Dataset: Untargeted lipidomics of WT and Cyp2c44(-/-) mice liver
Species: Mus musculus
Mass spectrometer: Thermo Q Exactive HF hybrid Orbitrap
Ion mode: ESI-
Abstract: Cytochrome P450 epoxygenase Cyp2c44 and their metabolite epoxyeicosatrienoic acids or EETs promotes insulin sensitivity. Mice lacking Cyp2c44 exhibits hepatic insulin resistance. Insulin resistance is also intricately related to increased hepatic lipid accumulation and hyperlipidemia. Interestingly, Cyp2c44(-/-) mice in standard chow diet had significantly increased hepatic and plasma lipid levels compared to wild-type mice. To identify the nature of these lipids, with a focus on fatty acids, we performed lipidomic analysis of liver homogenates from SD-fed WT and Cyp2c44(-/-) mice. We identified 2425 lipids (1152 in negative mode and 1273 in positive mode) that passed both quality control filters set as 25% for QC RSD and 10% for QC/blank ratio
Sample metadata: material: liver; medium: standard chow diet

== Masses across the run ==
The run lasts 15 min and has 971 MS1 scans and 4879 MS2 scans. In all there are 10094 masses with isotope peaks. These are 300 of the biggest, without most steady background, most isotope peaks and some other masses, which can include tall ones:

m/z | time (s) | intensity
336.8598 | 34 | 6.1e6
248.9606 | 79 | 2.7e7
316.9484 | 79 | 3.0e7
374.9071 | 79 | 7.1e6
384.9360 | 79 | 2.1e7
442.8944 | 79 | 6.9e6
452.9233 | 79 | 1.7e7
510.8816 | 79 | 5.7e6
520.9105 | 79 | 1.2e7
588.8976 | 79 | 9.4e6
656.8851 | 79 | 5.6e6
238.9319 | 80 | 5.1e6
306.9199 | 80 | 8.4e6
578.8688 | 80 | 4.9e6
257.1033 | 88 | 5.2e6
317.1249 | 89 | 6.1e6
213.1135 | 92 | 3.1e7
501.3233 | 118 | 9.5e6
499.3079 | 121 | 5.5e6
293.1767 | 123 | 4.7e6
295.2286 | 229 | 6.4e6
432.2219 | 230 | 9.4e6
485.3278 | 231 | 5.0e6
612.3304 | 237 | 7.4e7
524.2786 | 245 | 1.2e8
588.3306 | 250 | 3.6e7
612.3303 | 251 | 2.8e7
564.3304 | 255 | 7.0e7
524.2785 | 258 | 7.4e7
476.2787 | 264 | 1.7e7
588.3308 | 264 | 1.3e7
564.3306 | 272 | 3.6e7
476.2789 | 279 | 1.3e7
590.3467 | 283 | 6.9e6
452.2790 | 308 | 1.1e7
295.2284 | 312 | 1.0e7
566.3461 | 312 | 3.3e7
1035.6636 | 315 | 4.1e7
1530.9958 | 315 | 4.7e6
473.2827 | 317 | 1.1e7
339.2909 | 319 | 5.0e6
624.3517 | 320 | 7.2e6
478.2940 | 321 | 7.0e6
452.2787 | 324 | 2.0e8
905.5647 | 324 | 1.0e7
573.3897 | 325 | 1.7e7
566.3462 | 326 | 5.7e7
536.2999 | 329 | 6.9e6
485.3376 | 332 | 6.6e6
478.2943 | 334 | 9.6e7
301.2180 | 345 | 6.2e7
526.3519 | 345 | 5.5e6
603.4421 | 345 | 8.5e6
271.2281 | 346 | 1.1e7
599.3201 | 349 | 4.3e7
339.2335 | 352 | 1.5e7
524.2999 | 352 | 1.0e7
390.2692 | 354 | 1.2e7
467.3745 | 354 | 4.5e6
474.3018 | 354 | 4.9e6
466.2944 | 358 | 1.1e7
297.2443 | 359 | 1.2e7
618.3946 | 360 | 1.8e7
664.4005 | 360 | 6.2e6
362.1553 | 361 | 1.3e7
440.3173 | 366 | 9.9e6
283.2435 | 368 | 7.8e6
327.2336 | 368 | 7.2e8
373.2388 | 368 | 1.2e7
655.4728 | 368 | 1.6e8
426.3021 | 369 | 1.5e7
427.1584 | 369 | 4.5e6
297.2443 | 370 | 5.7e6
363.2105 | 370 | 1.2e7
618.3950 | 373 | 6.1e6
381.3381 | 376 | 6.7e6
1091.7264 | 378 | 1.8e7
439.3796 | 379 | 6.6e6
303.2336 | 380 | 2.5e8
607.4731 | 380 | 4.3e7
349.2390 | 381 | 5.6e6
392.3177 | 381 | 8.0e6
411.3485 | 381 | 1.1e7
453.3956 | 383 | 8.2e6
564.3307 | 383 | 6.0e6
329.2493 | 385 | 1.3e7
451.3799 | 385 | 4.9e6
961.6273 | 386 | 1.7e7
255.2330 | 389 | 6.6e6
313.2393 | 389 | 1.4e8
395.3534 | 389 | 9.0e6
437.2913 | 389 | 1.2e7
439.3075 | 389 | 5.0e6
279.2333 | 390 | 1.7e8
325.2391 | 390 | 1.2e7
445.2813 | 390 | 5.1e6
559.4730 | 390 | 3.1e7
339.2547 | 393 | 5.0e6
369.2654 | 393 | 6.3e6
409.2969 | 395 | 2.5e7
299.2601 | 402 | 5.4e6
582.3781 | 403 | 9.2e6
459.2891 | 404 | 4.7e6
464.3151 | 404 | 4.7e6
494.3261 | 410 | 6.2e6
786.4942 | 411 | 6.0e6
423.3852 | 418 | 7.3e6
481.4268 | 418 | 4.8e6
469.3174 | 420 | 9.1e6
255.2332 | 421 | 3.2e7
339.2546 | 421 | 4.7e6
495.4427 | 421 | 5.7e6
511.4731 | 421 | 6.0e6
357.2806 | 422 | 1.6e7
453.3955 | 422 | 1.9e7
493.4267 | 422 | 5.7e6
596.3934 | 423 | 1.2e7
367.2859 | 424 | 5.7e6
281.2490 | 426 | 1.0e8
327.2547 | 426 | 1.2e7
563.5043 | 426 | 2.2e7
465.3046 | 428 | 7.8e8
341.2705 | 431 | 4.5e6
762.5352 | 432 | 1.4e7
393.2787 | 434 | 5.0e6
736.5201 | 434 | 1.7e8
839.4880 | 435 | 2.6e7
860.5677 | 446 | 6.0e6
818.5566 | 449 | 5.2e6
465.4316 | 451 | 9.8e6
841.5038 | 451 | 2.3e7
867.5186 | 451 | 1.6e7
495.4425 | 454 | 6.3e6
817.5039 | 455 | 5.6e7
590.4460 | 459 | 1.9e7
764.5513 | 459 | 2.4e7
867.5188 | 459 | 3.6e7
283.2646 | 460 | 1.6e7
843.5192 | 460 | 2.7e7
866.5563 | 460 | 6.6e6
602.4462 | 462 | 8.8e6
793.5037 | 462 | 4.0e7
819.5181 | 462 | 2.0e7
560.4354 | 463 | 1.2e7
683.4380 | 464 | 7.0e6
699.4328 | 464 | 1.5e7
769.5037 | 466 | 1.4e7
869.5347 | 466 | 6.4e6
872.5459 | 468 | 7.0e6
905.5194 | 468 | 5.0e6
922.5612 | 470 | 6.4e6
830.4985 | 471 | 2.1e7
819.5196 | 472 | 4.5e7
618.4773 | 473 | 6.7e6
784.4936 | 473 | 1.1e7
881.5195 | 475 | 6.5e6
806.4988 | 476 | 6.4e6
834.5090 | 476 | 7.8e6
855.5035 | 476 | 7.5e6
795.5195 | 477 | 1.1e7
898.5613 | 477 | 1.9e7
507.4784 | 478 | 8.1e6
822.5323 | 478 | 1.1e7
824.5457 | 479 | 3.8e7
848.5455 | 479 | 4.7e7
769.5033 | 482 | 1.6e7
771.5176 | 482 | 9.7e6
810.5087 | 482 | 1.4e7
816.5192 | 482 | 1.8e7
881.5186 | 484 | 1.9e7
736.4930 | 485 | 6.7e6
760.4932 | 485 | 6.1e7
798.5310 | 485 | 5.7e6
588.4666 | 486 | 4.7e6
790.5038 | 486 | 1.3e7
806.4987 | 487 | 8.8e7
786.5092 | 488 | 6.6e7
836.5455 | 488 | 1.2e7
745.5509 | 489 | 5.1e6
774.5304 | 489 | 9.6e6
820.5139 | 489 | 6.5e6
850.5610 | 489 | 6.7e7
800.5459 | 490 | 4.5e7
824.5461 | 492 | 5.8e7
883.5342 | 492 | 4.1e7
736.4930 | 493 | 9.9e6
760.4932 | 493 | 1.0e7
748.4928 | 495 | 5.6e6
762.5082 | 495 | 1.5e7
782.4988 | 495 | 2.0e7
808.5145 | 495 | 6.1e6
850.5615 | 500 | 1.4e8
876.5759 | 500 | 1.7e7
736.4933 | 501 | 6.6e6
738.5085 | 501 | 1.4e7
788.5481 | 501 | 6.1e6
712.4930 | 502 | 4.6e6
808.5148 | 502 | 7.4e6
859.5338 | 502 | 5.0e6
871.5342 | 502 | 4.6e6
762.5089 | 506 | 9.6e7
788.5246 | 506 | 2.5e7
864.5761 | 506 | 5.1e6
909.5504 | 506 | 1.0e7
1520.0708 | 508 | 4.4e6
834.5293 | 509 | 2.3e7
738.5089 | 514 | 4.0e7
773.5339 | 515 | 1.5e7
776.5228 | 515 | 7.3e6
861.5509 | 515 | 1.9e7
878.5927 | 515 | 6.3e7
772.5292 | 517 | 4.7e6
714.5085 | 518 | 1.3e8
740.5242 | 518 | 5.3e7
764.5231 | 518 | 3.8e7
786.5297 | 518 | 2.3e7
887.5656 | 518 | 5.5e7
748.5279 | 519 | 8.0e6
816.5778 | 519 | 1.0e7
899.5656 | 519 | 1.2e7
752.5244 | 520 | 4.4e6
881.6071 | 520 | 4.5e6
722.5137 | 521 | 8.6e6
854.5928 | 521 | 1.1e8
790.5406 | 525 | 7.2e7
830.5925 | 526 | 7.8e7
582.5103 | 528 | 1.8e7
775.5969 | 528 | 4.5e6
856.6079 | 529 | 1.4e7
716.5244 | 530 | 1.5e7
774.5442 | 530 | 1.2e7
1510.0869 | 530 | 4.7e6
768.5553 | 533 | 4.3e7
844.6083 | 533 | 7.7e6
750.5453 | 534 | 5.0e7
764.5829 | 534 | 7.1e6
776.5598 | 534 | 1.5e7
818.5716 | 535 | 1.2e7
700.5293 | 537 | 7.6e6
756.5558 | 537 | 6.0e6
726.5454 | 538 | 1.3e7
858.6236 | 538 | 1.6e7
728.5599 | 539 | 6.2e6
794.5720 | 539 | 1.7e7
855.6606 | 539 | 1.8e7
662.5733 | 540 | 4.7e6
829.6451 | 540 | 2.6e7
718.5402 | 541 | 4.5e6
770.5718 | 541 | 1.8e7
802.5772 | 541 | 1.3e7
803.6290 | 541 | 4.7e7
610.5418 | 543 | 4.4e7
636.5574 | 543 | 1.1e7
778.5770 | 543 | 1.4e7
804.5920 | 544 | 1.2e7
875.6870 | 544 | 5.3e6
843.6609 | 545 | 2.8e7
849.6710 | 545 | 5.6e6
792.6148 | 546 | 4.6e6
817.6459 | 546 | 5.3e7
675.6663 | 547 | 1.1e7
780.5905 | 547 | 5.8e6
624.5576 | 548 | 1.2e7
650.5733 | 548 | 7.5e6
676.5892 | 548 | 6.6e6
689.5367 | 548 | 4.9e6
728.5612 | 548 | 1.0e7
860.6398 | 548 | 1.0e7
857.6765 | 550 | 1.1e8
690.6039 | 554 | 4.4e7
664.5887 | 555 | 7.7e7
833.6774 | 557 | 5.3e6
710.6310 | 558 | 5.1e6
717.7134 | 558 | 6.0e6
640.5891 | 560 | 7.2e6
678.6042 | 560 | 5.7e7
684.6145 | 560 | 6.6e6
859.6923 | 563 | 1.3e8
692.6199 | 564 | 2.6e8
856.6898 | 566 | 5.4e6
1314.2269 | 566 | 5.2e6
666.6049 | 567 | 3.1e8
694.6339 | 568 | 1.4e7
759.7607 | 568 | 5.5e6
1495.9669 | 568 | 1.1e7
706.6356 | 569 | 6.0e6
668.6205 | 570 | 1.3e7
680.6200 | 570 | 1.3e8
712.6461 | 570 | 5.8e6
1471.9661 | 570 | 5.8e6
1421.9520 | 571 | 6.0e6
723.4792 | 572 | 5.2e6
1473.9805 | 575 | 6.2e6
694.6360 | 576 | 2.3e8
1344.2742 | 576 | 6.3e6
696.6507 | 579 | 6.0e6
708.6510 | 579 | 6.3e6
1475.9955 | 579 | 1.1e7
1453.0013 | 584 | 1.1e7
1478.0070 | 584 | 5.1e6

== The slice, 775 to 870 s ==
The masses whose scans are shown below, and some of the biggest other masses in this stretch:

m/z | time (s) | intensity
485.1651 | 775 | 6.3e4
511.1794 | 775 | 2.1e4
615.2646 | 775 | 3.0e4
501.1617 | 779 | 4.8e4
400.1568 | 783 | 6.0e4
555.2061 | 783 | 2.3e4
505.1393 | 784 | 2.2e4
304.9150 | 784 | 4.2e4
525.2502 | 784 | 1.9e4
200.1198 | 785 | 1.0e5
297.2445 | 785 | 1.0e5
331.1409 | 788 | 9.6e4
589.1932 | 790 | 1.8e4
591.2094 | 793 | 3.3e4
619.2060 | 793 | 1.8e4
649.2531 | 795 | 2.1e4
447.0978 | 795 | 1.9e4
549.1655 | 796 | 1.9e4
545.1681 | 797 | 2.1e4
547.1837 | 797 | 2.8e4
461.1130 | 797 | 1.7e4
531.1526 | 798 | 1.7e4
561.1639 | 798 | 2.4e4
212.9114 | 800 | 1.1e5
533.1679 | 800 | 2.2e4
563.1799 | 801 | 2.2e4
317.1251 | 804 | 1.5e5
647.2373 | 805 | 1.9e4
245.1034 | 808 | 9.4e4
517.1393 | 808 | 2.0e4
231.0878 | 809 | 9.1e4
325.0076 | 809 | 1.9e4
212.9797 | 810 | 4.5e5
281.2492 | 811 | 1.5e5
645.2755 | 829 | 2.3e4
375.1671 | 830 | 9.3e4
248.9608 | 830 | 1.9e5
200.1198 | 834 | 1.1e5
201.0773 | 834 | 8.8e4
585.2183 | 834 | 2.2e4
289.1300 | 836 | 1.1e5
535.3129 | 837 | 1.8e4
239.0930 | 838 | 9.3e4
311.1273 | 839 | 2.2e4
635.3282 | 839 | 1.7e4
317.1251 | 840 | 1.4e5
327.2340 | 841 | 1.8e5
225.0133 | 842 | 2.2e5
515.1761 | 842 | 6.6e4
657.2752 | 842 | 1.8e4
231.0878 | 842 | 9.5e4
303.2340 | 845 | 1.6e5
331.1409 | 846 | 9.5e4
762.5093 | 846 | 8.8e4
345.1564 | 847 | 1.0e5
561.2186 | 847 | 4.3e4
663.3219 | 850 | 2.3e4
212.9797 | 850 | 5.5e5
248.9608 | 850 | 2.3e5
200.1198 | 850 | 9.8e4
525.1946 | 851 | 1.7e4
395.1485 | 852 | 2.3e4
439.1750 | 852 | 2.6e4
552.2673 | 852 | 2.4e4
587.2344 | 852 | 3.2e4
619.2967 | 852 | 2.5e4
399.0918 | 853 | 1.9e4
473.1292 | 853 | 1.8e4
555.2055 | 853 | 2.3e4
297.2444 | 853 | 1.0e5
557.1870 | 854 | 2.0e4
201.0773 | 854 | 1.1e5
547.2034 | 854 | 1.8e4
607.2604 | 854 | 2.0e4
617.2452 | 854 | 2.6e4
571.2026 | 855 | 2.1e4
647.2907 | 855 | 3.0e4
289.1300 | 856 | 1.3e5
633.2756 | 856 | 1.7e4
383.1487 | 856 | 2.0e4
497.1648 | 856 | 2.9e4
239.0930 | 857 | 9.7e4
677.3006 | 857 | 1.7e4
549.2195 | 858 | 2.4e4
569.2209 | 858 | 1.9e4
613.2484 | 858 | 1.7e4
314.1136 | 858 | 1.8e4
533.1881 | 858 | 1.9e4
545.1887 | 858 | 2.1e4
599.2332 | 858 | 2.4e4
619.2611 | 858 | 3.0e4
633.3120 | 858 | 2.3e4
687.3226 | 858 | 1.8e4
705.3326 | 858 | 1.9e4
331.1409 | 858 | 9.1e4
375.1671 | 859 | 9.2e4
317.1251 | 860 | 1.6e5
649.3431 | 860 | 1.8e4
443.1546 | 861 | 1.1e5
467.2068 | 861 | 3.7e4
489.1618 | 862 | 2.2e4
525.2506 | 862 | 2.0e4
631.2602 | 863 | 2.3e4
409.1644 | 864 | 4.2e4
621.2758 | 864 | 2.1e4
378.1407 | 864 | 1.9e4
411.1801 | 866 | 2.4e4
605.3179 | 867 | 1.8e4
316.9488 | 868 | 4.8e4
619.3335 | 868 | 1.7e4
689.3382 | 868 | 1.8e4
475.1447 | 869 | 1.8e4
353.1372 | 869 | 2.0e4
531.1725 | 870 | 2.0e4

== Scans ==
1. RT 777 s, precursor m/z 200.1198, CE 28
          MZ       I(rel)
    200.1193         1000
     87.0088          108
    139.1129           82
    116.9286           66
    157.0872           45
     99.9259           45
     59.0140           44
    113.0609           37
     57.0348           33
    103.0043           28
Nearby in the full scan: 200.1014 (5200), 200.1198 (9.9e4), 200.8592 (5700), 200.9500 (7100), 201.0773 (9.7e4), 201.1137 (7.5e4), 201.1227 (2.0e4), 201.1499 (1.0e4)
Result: By mass alone: 139.1129 C9H15O-.

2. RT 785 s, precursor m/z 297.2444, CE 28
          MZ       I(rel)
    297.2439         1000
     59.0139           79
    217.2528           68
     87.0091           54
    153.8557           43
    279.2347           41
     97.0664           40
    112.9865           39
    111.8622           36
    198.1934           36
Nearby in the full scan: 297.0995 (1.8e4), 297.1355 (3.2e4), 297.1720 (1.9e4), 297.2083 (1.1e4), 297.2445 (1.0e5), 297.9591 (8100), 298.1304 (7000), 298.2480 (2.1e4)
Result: Ion formula C18H33O3-; adduct and structure open. A better scan would help confirm this.

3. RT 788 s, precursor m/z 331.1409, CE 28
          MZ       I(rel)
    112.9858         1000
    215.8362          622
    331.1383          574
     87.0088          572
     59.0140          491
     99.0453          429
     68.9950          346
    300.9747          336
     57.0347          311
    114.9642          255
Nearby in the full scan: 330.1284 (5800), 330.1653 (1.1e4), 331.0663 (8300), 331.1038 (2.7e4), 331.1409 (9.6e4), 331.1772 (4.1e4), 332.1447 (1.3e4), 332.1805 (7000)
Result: Best ion formula, uncertain: C15H23O8-. A better scan would help confirm this.

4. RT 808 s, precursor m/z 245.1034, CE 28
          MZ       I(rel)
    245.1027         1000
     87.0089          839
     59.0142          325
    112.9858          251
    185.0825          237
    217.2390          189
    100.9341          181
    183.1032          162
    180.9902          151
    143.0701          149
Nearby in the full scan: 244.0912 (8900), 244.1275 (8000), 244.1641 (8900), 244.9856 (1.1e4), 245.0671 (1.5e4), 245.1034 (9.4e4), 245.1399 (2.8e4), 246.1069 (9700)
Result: Ion formula C11H17O6-; adduct and structure open. A better scan would help confirm this. Estimated probability 0.93.
Peaks: m/z 245.1027 C11H17O6- precursor; m/z 185.0825 C9H13O4- loss of C2H4O2; m/z 183.1032 C10H15O3- loss of CH2O3; m/z 87.0089 C3H3O3-; m/z 59.0142 C2H3O2-

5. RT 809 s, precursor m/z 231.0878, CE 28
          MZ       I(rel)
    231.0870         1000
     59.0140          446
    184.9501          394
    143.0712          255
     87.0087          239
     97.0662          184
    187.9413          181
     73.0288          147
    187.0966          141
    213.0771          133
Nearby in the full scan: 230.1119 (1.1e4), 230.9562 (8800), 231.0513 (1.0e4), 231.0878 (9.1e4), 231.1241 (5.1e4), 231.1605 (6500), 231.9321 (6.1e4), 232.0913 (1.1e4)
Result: Ion formula C10H15O6-; adduct and structure open. A better scan would help confirm this. Estimated probability 0.98.
Peaks: m/z 231.0870 C10H15O6- precursor; m/z 213.0771 C10H13O5- loss of H2O; m/z 143.0712 C7H11O3- loss of C3H4O3; m/z 97.0662 C6H9O-; m/z 87.0087 C3H3O3-; m/z 73.0288 C3H5O2-; m/z 59.0140 C2H3O2-

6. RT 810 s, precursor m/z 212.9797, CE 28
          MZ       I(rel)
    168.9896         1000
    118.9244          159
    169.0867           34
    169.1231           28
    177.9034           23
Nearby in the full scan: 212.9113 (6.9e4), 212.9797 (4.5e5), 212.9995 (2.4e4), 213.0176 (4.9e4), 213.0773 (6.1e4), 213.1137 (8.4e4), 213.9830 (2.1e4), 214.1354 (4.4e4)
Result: Tentatively PFBA, O=C(O)C(F)(F)C(F)(F)C(F)(F)F (C4HF7O2, [M-H]-). Estimated probability 0.57.
Possible structures for C4HF7O2 [M-H]- (probability): PFBA, O=C(O)C(F)(F)C(F)(F)C(F)(F)F 0.57; other 0.43
Peaks: m/z 168.9896 C3F7- loss of CO2

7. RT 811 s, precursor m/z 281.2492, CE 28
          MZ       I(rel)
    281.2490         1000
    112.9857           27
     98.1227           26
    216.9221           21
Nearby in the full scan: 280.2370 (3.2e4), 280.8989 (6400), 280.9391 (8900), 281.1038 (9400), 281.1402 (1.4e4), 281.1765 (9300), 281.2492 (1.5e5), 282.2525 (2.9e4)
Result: Ion formula C18H33O2-; adduct and structure open.

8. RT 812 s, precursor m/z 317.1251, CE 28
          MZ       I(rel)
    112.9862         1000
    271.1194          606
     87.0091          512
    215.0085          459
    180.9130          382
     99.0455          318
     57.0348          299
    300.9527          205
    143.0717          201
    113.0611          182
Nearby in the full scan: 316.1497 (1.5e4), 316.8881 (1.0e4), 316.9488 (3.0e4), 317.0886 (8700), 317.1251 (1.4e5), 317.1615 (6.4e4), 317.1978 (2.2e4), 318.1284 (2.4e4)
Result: Best ion formula, uncertain: C14H21O8-. The call may need more than this one scan. The spectrum may be mixed.

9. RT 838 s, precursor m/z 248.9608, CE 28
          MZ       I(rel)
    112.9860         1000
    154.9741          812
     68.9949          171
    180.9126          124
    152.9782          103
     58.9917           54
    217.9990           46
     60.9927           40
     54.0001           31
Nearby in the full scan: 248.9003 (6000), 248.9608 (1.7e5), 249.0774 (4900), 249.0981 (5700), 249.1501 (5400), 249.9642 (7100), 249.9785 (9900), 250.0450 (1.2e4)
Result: Likely inorganic or metal-containing ion. Estimated probability 0.80.

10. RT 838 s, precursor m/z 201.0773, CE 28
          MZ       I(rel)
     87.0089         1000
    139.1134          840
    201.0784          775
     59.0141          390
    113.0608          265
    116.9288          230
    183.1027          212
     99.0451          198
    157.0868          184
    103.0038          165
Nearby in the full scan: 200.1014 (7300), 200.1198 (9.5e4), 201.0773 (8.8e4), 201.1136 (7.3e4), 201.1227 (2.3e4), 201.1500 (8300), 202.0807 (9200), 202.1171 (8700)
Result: Best ion formula, uncertain: C9H13O5-. A better scan would help confirm this. Estimated probability 0.83. The spectrum may be mixed.
Peaks: m/z 201.0784 C9H13O5- precursor; m/z 157.0868 C8H13O3- loss of CO2; m/z 113.0608 C6H9O2- loss of C3H4O3; m/z 103.0038 C3H3O4- loss of C6H10O; m/z 99.0451 C5H7O2-; m/z 87.0089 C3H3O3-; m/z 59.0141 C2H3O2-

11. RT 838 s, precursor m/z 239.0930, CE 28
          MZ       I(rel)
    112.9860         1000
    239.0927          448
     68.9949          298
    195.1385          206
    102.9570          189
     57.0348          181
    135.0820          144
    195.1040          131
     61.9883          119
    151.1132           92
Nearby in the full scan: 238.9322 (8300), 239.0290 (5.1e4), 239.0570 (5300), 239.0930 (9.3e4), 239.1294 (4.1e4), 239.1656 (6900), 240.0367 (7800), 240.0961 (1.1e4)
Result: Best ion formula, uncertain: C12H15O5-. Much of the strong signal is not assigned to this ion. The spectrum may be mixed.

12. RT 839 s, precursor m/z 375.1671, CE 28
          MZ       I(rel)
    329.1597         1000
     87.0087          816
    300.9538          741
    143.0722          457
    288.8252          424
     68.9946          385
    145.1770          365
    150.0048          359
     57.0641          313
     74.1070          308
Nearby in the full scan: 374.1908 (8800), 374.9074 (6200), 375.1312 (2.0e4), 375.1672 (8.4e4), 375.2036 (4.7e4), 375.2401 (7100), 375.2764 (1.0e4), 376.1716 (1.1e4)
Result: Best ion formula, uncertain: C17H27O9-. Much of the strong signal is not assigned to this ion. The spectrum may be mixed.

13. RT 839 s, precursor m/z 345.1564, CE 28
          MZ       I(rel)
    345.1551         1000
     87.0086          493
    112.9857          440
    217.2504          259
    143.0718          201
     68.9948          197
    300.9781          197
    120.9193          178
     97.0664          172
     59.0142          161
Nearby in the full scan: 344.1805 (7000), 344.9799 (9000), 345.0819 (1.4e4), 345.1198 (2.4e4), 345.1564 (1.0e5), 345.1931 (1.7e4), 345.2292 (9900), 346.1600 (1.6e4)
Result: Best ion formula, uncertain: C16H25O8-. A better scan would help confirm this.

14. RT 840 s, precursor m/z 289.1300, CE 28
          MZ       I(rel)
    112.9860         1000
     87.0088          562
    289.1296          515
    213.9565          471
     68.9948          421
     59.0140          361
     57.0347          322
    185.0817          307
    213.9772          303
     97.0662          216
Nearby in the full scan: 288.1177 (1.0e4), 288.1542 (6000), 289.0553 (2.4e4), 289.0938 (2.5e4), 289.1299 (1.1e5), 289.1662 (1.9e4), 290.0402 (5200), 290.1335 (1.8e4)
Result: Best ion formula, uncertain: C13H21O7-. This ion alone may not settle the call.

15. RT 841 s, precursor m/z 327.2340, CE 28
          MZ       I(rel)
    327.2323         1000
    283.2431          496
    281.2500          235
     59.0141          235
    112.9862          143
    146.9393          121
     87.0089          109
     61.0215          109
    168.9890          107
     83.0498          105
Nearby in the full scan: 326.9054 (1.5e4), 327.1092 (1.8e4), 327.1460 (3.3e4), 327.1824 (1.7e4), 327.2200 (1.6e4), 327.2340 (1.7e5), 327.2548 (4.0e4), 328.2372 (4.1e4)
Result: Ion formula C22H31O2-; adduct and structure open. A better scan would help confirm this.

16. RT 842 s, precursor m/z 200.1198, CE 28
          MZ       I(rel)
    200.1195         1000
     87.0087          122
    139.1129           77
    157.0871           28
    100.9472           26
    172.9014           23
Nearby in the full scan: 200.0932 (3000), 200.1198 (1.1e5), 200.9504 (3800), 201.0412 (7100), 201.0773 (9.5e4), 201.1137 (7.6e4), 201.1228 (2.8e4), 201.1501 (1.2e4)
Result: By mass alone: 139.1129 C9H15O-.

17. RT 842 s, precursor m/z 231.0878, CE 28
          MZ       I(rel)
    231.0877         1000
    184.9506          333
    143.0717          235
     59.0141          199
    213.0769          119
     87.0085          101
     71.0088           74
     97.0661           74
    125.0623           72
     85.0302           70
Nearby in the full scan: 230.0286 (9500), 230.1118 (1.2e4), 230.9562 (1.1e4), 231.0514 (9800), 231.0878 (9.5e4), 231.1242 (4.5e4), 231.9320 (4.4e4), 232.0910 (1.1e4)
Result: Ion formula C10H15O6-; adduct and structure open. Estimated probability 0.99.
Peaks: m/z 231.0877 C10H15O6- precursor; m/z 213.0769 C10H13O5- loss of H2O; m/z 143.0717 C7H11O3- loss of C3H4O3; m/z 97.0661 C6H9O-; m/z 87.0085 C3H3O3-; m/z 85.0302 C4H5O2-; m/z 59.0141 C2H3O2-

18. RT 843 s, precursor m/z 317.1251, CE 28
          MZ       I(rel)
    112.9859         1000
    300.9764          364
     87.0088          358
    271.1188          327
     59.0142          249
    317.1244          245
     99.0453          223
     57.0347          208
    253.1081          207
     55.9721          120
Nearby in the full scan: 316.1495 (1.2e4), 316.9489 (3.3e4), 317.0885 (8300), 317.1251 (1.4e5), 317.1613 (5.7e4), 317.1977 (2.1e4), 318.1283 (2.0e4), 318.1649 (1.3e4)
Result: Best ion formula, uncertain: C14H21O8-. The call may need more than this one scan. Estimated probability 0.81. The spectrum may be mixed.
Peaks: m/z 317.1244 C14H21O8- precursor; m/z 271.1188 C13H19O6- loss of CH2O2; m/z 253.1081 C13H17O5- loss of CH2O2 + H2O; m/z 99.0453 C5H7O2-; m/z 87.0088 C3H3O3-; m/z 59.0142 C2H3O2-; m/z 57.0347 C3H5O-

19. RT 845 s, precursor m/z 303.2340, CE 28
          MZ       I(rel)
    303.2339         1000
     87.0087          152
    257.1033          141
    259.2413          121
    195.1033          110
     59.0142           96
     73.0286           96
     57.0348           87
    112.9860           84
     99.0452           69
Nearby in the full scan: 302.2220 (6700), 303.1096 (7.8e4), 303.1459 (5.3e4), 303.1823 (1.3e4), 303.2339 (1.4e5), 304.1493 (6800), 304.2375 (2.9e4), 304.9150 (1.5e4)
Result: Best ion formula, uncertain: C20H31O2-. A better scan would help confirm this. The spectrum may be mixed.

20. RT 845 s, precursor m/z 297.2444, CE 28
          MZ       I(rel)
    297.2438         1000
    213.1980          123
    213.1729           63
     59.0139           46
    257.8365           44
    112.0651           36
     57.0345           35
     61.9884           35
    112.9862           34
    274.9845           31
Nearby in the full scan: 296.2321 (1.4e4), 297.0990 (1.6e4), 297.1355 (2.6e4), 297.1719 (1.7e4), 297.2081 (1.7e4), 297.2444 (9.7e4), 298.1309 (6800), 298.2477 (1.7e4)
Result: Best ion formula, uncertain: C18H33O3-.

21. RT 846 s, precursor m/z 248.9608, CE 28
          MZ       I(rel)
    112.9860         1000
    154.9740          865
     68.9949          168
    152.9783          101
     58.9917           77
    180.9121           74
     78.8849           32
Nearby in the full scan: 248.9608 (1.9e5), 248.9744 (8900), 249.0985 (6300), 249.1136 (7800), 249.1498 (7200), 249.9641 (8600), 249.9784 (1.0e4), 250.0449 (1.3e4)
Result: Likely inorganic or metal-containing ion. Estimated probability 0.80.

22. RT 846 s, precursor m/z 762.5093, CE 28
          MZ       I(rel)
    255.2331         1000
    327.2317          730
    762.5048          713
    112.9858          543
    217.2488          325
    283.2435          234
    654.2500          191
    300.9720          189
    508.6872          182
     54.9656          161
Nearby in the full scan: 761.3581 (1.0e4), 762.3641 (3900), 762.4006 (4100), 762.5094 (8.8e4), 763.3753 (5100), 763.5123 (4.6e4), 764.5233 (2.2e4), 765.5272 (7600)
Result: Probably PE 38:6, C43H74NO8P, as [M-H]-. A better scan would help confirm this. Estimated probability 0.89.
Peaks: m/z 762.5048 C43H73NO8P- precursor; m/z 327.2317 C15H36O5P-; m/z 283.2435 C21H31-; m/z 255.2331 C16H31O2-

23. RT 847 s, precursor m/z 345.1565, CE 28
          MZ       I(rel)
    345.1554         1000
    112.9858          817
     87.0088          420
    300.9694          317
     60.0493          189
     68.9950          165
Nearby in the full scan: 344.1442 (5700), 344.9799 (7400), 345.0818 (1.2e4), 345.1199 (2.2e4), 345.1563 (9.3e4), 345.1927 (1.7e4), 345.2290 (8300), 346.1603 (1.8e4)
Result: Best ion formula, uncertain: C16H25O8-. A better scan would help confirm this.

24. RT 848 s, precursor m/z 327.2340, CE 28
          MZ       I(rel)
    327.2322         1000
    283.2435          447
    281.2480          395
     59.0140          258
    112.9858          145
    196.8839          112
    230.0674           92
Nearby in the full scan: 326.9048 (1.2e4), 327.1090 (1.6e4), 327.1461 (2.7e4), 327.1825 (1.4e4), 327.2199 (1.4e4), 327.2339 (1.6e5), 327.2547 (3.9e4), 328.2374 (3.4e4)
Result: A weak lead: FA 22:6, C22H32O2, [M-H]-.

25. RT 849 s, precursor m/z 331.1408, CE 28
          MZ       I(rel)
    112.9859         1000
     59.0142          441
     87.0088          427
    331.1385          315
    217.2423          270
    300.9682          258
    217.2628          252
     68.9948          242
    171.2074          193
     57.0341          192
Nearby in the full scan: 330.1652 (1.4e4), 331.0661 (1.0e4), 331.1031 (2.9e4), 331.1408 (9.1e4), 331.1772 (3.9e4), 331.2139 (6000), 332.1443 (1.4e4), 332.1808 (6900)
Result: Best ion formula, uncertain: C15H23O8-. This ion alone may not settle the call. Much of the strong signal is not assigned to this ion. The spectrum may be mixed.

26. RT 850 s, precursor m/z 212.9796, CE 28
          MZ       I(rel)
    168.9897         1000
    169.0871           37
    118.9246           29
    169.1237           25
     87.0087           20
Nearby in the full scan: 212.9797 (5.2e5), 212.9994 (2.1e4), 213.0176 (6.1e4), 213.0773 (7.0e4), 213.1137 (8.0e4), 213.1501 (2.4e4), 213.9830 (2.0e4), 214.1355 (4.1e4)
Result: Tentatively PFBA, O=C(O)C(F)(F)C(F)(F)C(F)(F)F (C4HF7O2, [M-H]-). Estimated probability 0.58.
Possible structures for C4HF7O2 [M-H]- (probability): PFBA, O=C(O)C(F)(F)C(F)(F)C(F)(F)F 0.58; other 0.42
Peaks: m/z 168.9897 C3F7- loss of CO2

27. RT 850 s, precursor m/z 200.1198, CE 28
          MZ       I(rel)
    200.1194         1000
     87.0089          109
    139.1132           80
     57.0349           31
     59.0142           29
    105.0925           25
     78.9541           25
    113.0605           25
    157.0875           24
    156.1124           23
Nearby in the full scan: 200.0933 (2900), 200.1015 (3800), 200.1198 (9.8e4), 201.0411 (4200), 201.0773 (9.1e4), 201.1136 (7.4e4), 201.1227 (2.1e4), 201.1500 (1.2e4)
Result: By mass alone: 139.1132 C9H15O-.

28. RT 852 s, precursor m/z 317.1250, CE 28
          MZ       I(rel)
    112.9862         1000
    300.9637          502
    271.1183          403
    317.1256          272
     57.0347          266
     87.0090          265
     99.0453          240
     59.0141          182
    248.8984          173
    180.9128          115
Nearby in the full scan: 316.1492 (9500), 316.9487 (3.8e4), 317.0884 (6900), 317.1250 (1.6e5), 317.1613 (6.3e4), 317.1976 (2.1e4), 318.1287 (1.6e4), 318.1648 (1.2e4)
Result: Ion formula C14H21O8-; adduct and structure open. This ion alone may not settle the call.

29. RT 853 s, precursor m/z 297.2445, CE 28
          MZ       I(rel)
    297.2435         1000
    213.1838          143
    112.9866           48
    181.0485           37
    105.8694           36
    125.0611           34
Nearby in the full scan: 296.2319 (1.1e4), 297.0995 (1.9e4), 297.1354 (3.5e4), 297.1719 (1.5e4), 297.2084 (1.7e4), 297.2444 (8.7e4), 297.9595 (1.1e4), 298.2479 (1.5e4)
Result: Best ion formula, uncertain: C18H33O3-. The spectrum may be mixed.

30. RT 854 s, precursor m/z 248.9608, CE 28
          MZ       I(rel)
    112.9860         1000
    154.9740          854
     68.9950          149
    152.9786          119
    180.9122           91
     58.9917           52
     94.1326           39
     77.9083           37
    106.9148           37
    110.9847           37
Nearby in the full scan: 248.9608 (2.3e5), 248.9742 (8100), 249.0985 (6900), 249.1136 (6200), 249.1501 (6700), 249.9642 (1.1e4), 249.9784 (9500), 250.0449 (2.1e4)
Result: Likely inorganic or metal-containing ion. Estimated probability 0.80.

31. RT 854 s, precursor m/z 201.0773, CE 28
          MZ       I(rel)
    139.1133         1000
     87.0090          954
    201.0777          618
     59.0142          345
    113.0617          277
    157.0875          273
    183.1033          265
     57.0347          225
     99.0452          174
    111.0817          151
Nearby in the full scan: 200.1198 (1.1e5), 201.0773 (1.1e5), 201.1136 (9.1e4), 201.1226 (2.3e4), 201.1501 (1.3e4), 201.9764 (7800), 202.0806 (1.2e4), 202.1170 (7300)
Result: Best ion formula, uncertain: C9H13O5-. A better scan would help confirm this. Estimated probability 0.83. The spectrum may be mixed.
Peaks: m/z 201.0777 C9H13O5- precursor; m/z 157.0875 C8H13O3- loss of CO2; m/z 113.0617 C6H9O2- loss of C3H4O3; m/z 111.0817 C7H11O- loss of C2H2O4; m/z 99.0452 C5H7O2-; m/z 87.0090 C3H3O3-; m/z 59.0142 C2H3O2-; m/z 57.0347 C3H5O-

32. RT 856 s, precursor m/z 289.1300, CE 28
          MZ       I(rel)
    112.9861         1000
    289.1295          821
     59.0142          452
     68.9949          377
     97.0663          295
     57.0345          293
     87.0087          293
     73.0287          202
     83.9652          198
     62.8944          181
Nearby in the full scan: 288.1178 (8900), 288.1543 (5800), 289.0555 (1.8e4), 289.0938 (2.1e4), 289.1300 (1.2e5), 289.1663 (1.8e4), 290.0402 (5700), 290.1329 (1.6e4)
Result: Best ion formula, uncertain: C13H21O7-. A better scan would help confirm this.

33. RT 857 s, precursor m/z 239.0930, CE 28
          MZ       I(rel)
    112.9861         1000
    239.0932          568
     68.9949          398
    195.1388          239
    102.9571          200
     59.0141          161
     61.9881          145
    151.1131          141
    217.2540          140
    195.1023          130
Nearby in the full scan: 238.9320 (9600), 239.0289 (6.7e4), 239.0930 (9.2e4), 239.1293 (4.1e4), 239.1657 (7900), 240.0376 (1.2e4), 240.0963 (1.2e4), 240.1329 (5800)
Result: Ion formula C12H15O5-; adduct and structure open. This ion alone may not settle the call. Much of the strong signal is not assigned to this ion. The spectrum may be mixed.

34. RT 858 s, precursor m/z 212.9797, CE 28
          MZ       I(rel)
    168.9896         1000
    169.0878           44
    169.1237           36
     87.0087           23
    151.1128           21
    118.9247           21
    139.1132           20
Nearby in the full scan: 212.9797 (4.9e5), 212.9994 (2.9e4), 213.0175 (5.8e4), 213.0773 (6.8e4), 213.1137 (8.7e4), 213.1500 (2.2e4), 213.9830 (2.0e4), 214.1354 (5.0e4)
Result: Tentatively PFBA, O=C(O)C(F)(F)C(F)(F)C(F)(F)F (C4HF7O2, [M-H]-). Estimated probability 0.58.
Possible structures for C4HF7O2 [M-H]- (probability): PFBA, O=C(O)C(F)(F)C(F)(F)C(F)(F)F 0.58; other 0.42
Peaks: m/z 168.9896 C3F7- loss of CO2

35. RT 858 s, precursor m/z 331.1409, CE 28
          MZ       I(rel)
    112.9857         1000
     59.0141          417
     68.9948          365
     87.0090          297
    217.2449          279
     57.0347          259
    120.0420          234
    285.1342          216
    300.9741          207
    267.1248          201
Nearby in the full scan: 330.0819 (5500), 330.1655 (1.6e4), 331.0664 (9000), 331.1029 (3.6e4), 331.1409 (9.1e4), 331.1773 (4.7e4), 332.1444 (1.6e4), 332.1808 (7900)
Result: Best ion formula, uncertain: C15H23O8-. This ion alone may not settle the call. Estimated probability 0.56. The spectrum may be mixed.
Peaks: m/z 285.1342 C14H21O6- loss of CH2O2; m/z 267.1248 C14H19O5- loss of CH2O2 + H2O; m/z 87.0090 C3H3O3-; m/z 59.0141 C2H3O2-; m/z 57.0347 C3H5O-

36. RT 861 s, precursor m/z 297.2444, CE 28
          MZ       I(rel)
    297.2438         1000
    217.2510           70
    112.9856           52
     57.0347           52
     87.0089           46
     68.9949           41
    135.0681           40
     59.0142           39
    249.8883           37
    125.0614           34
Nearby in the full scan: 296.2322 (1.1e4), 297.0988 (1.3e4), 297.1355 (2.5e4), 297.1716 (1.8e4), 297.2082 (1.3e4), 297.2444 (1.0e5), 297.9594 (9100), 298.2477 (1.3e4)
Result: Best ion formula, uncertain: C18H33O3-.

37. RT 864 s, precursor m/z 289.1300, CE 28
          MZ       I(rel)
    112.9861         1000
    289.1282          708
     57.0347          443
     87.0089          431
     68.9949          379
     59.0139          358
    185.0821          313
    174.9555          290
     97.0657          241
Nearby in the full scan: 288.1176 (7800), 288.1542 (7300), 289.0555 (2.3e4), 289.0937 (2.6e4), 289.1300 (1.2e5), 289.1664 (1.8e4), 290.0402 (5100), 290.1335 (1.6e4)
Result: Best ion formula, uncertain: C13H21O7-. A better scan would help confirm this. Estimated probability 0.71.
Peaks: m/z 289.1282 C13H21O7- precursor; m/z 185.0821 C9H13O4-; m/z 97.0657 C6H9O-; m/z 87.0089 C3H3O3-; m/z 59.0139 C2H3O2-; m/z 57.0347 C3H5O-

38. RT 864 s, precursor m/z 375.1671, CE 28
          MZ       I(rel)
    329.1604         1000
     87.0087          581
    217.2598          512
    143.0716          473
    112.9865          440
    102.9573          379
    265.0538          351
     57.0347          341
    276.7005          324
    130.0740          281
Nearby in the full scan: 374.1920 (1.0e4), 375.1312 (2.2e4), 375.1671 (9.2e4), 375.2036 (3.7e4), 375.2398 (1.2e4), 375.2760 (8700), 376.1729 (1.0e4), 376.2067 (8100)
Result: Best ion formula, uncertain: C17H27O9-. Estimated probability 0.68. The spectrum may be mixed.
Peaks: m/z 329.1604 C16H25O7- loss of CH2O2; m/z 143.0716 C7H11O3-; m/z 87.0087 C3H3O3-; m/z 57.0347 C3H5O-

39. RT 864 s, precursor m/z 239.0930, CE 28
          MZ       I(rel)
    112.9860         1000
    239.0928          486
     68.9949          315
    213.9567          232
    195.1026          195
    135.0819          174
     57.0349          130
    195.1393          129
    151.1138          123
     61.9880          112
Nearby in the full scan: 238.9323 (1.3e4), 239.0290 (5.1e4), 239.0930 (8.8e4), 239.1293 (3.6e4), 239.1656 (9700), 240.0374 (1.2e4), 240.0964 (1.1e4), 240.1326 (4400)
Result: Ion formula C12H15O5-; adduct and structure open. This ion alone may not settle the call. Much of the strong signal is not assigned to this ion. The spectrum may be mixed.

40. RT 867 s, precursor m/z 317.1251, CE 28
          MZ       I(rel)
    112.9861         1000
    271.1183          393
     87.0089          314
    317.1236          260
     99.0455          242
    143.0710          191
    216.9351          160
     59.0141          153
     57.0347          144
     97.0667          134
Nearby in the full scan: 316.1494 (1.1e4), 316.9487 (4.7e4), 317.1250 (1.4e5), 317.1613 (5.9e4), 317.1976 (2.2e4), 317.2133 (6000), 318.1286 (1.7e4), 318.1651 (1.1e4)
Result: Ion formula C14H21O8-; adduct and structure open. A better scan would help confirm this. Estimated probability 0.97. The spectrum may be mixed.
Peaks: m/z 317.1236 C14H21O8- precursor; m/z 271.1183 C13H19O6- loss of CH2O2; m/z 143.0710 C7H11O3-; m/z 99.0455 C5H7O2-; m/z 97.0667 C6H9O-; m/z 87.0089 C3H3O3-; m/z 59.0141 C2H3O2-; m/z 57.0347 C3H5O-

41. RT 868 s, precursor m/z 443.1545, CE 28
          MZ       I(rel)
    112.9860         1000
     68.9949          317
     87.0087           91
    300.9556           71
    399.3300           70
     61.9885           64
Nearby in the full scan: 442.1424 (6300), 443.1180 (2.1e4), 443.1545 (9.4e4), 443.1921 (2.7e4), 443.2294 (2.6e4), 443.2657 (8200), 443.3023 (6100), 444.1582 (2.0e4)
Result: Best ion formula, uncertain: C18H28NaO11-. This ion alone may not settle the call. Estimated probability 0.52. The spectrum may be mixed.
Peaks: m/z 112.9860 C2H2NaO4-; m/z 87.0087 C3H3O3-

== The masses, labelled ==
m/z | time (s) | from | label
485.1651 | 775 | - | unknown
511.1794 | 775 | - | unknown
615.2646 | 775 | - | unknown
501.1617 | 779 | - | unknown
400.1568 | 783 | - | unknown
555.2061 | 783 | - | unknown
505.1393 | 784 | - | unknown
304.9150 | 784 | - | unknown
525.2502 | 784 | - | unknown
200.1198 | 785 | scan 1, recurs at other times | unknown (perhaps background, or a peak's tail)
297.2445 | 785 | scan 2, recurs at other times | probably C18H33O3- (perhaps background, or a peak's tail)
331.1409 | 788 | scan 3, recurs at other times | tentatively C15H23O8- (perhaps background, or a peak's tail)
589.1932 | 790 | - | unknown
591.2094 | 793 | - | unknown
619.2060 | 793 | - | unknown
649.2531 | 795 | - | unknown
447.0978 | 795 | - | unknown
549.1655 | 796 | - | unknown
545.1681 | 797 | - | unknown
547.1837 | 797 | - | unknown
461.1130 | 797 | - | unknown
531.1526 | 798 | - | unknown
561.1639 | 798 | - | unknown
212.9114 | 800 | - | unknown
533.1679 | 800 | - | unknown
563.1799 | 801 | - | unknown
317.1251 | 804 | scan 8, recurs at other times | tentatively C14H21O8- (the spectrum may be mixed) (perhaps background, or a peak's tail)
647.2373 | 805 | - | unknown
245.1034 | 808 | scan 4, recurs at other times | probably C11H17O6- (perhaps background, or a peak's tail)
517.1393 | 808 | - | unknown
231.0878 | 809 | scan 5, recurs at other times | probably C10H15O6- (perhaps background, or a peak's tail)
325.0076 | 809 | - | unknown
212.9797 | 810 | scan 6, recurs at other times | tentatively PFBA, C4HF7O2 [M-H]-, usually a lab contaminant (perhaps background, or a peak's tail)
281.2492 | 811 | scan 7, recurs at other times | probably C18H33O2- (perhaps background, or a peak's tail)
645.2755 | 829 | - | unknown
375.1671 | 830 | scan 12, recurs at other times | tentatively C17H27O9- (the spectrum may be mixed) (perhaps background, or a peak's tail)
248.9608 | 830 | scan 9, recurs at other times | probably an inorganic or metal-containing ion (perhaps background, or a peak's tail)
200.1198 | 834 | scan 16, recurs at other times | unknown (perhaps background, or a peak's tail)
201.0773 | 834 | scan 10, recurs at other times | tentatively C9H13O5- (the spectrum may be mixed) (perhaps background, or a peak's tail)
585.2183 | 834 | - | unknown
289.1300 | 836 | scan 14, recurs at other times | tentatively C13H21O7- (perhaps background, or a peak's tail)
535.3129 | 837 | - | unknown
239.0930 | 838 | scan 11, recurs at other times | tentatively C12H15O5- (the spectrum may be mixed) (perhaps background, or a peak's tail)
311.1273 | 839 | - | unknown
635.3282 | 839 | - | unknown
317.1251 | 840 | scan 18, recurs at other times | tentatively C14H21O8- (the spectrum may be mixed) (perhaps background, or a peak's tail)
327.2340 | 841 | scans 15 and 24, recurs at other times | tentatively FA 22:6, C22H32O2 [M-H]- (perhaps background, or a peak's tail)
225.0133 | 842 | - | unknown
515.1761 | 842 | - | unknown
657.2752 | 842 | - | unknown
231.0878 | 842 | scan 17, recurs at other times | C10H15O6- (perhaps background, or a peak's tail)
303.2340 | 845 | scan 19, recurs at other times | tentatively C20H31O2- (the spectrum may be mixed) (perhaps background, or a peak's tail)
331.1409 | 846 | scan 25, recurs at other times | tentatively C15H23O8- (the spectrum may be mixed) (perhaps background, or a peak's tail)
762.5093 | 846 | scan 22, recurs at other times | likely PE 38:6, C43H74NO8P [M-H]- (perhaps background, or a peak's tail)
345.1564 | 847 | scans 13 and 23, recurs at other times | tentatively C16H25O8- (perhaps background, or a peak's tail)
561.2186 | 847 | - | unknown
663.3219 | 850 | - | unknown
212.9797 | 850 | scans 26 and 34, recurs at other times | tentatively PFBA, C4HF7O2 [M-H]-, usually a lab contaminant (perhaps background, or a peak's tail)
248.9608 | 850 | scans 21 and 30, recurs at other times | probably an inorganic or metal-containing ion (perhaps background, or a peak's tail)
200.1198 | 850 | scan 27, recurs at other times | unknown (perhaps background, or a peak's tail)
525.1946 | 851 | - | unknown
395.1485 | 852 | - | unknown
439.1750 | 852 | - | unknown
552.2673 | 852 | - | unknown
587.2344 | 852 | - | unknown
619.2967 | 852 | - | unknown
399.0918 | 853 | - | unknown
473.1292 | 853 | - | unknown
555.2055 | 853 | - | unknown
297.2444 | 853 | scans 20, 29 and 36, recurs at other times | tentatively C18H33O3- (perhaps background, or a peak's tail)
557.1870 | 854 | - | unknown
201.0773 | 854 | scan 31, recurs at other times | tentatively C9H13O5- (the spectrum may be mixed) (perhaps background, or a peak's tail)
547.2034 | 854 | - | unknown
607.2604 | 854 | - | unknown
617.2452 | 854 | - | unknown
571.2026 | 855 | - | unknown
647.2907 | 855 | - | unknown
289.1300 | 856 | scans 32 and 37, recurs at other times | tentatively C13H21O7- (perhaps background, or a peak's tail)
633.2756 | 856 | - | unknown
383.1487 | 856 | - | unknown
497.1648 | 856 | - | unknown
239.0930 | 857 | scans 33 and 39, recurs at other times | probably C12H15O5- (the spectrum may be mixed) (perhaps background, or a peak's tail)
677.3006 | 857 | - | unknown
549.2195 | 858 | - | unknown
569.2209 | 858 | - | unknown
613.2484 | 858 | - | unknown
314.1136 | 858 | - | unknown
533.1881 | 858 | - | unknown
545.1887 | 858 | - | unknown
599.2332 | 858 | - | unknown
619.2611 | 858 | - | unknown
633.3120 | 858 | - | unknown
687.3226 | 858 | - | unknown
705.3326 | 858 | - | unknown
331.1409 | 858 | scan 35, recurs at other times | tentatively C15H23O8- (the spectrum may be mixed) (perhaps background, or a peak's tail)
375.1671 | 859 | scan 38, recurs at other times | tentatively C17H27O9- (the spectrum may be mixed) (perhaps background, or a peak's tail)
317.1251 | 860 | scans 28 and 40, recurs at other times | probably C14H21O8- (perhaps background, or a peak's tail)
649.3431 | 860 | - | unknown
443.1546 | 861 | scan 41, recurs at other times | tentatively C18H28NaO11- (the spectrum may be mixed) (perhaps background, or a peak's tail)
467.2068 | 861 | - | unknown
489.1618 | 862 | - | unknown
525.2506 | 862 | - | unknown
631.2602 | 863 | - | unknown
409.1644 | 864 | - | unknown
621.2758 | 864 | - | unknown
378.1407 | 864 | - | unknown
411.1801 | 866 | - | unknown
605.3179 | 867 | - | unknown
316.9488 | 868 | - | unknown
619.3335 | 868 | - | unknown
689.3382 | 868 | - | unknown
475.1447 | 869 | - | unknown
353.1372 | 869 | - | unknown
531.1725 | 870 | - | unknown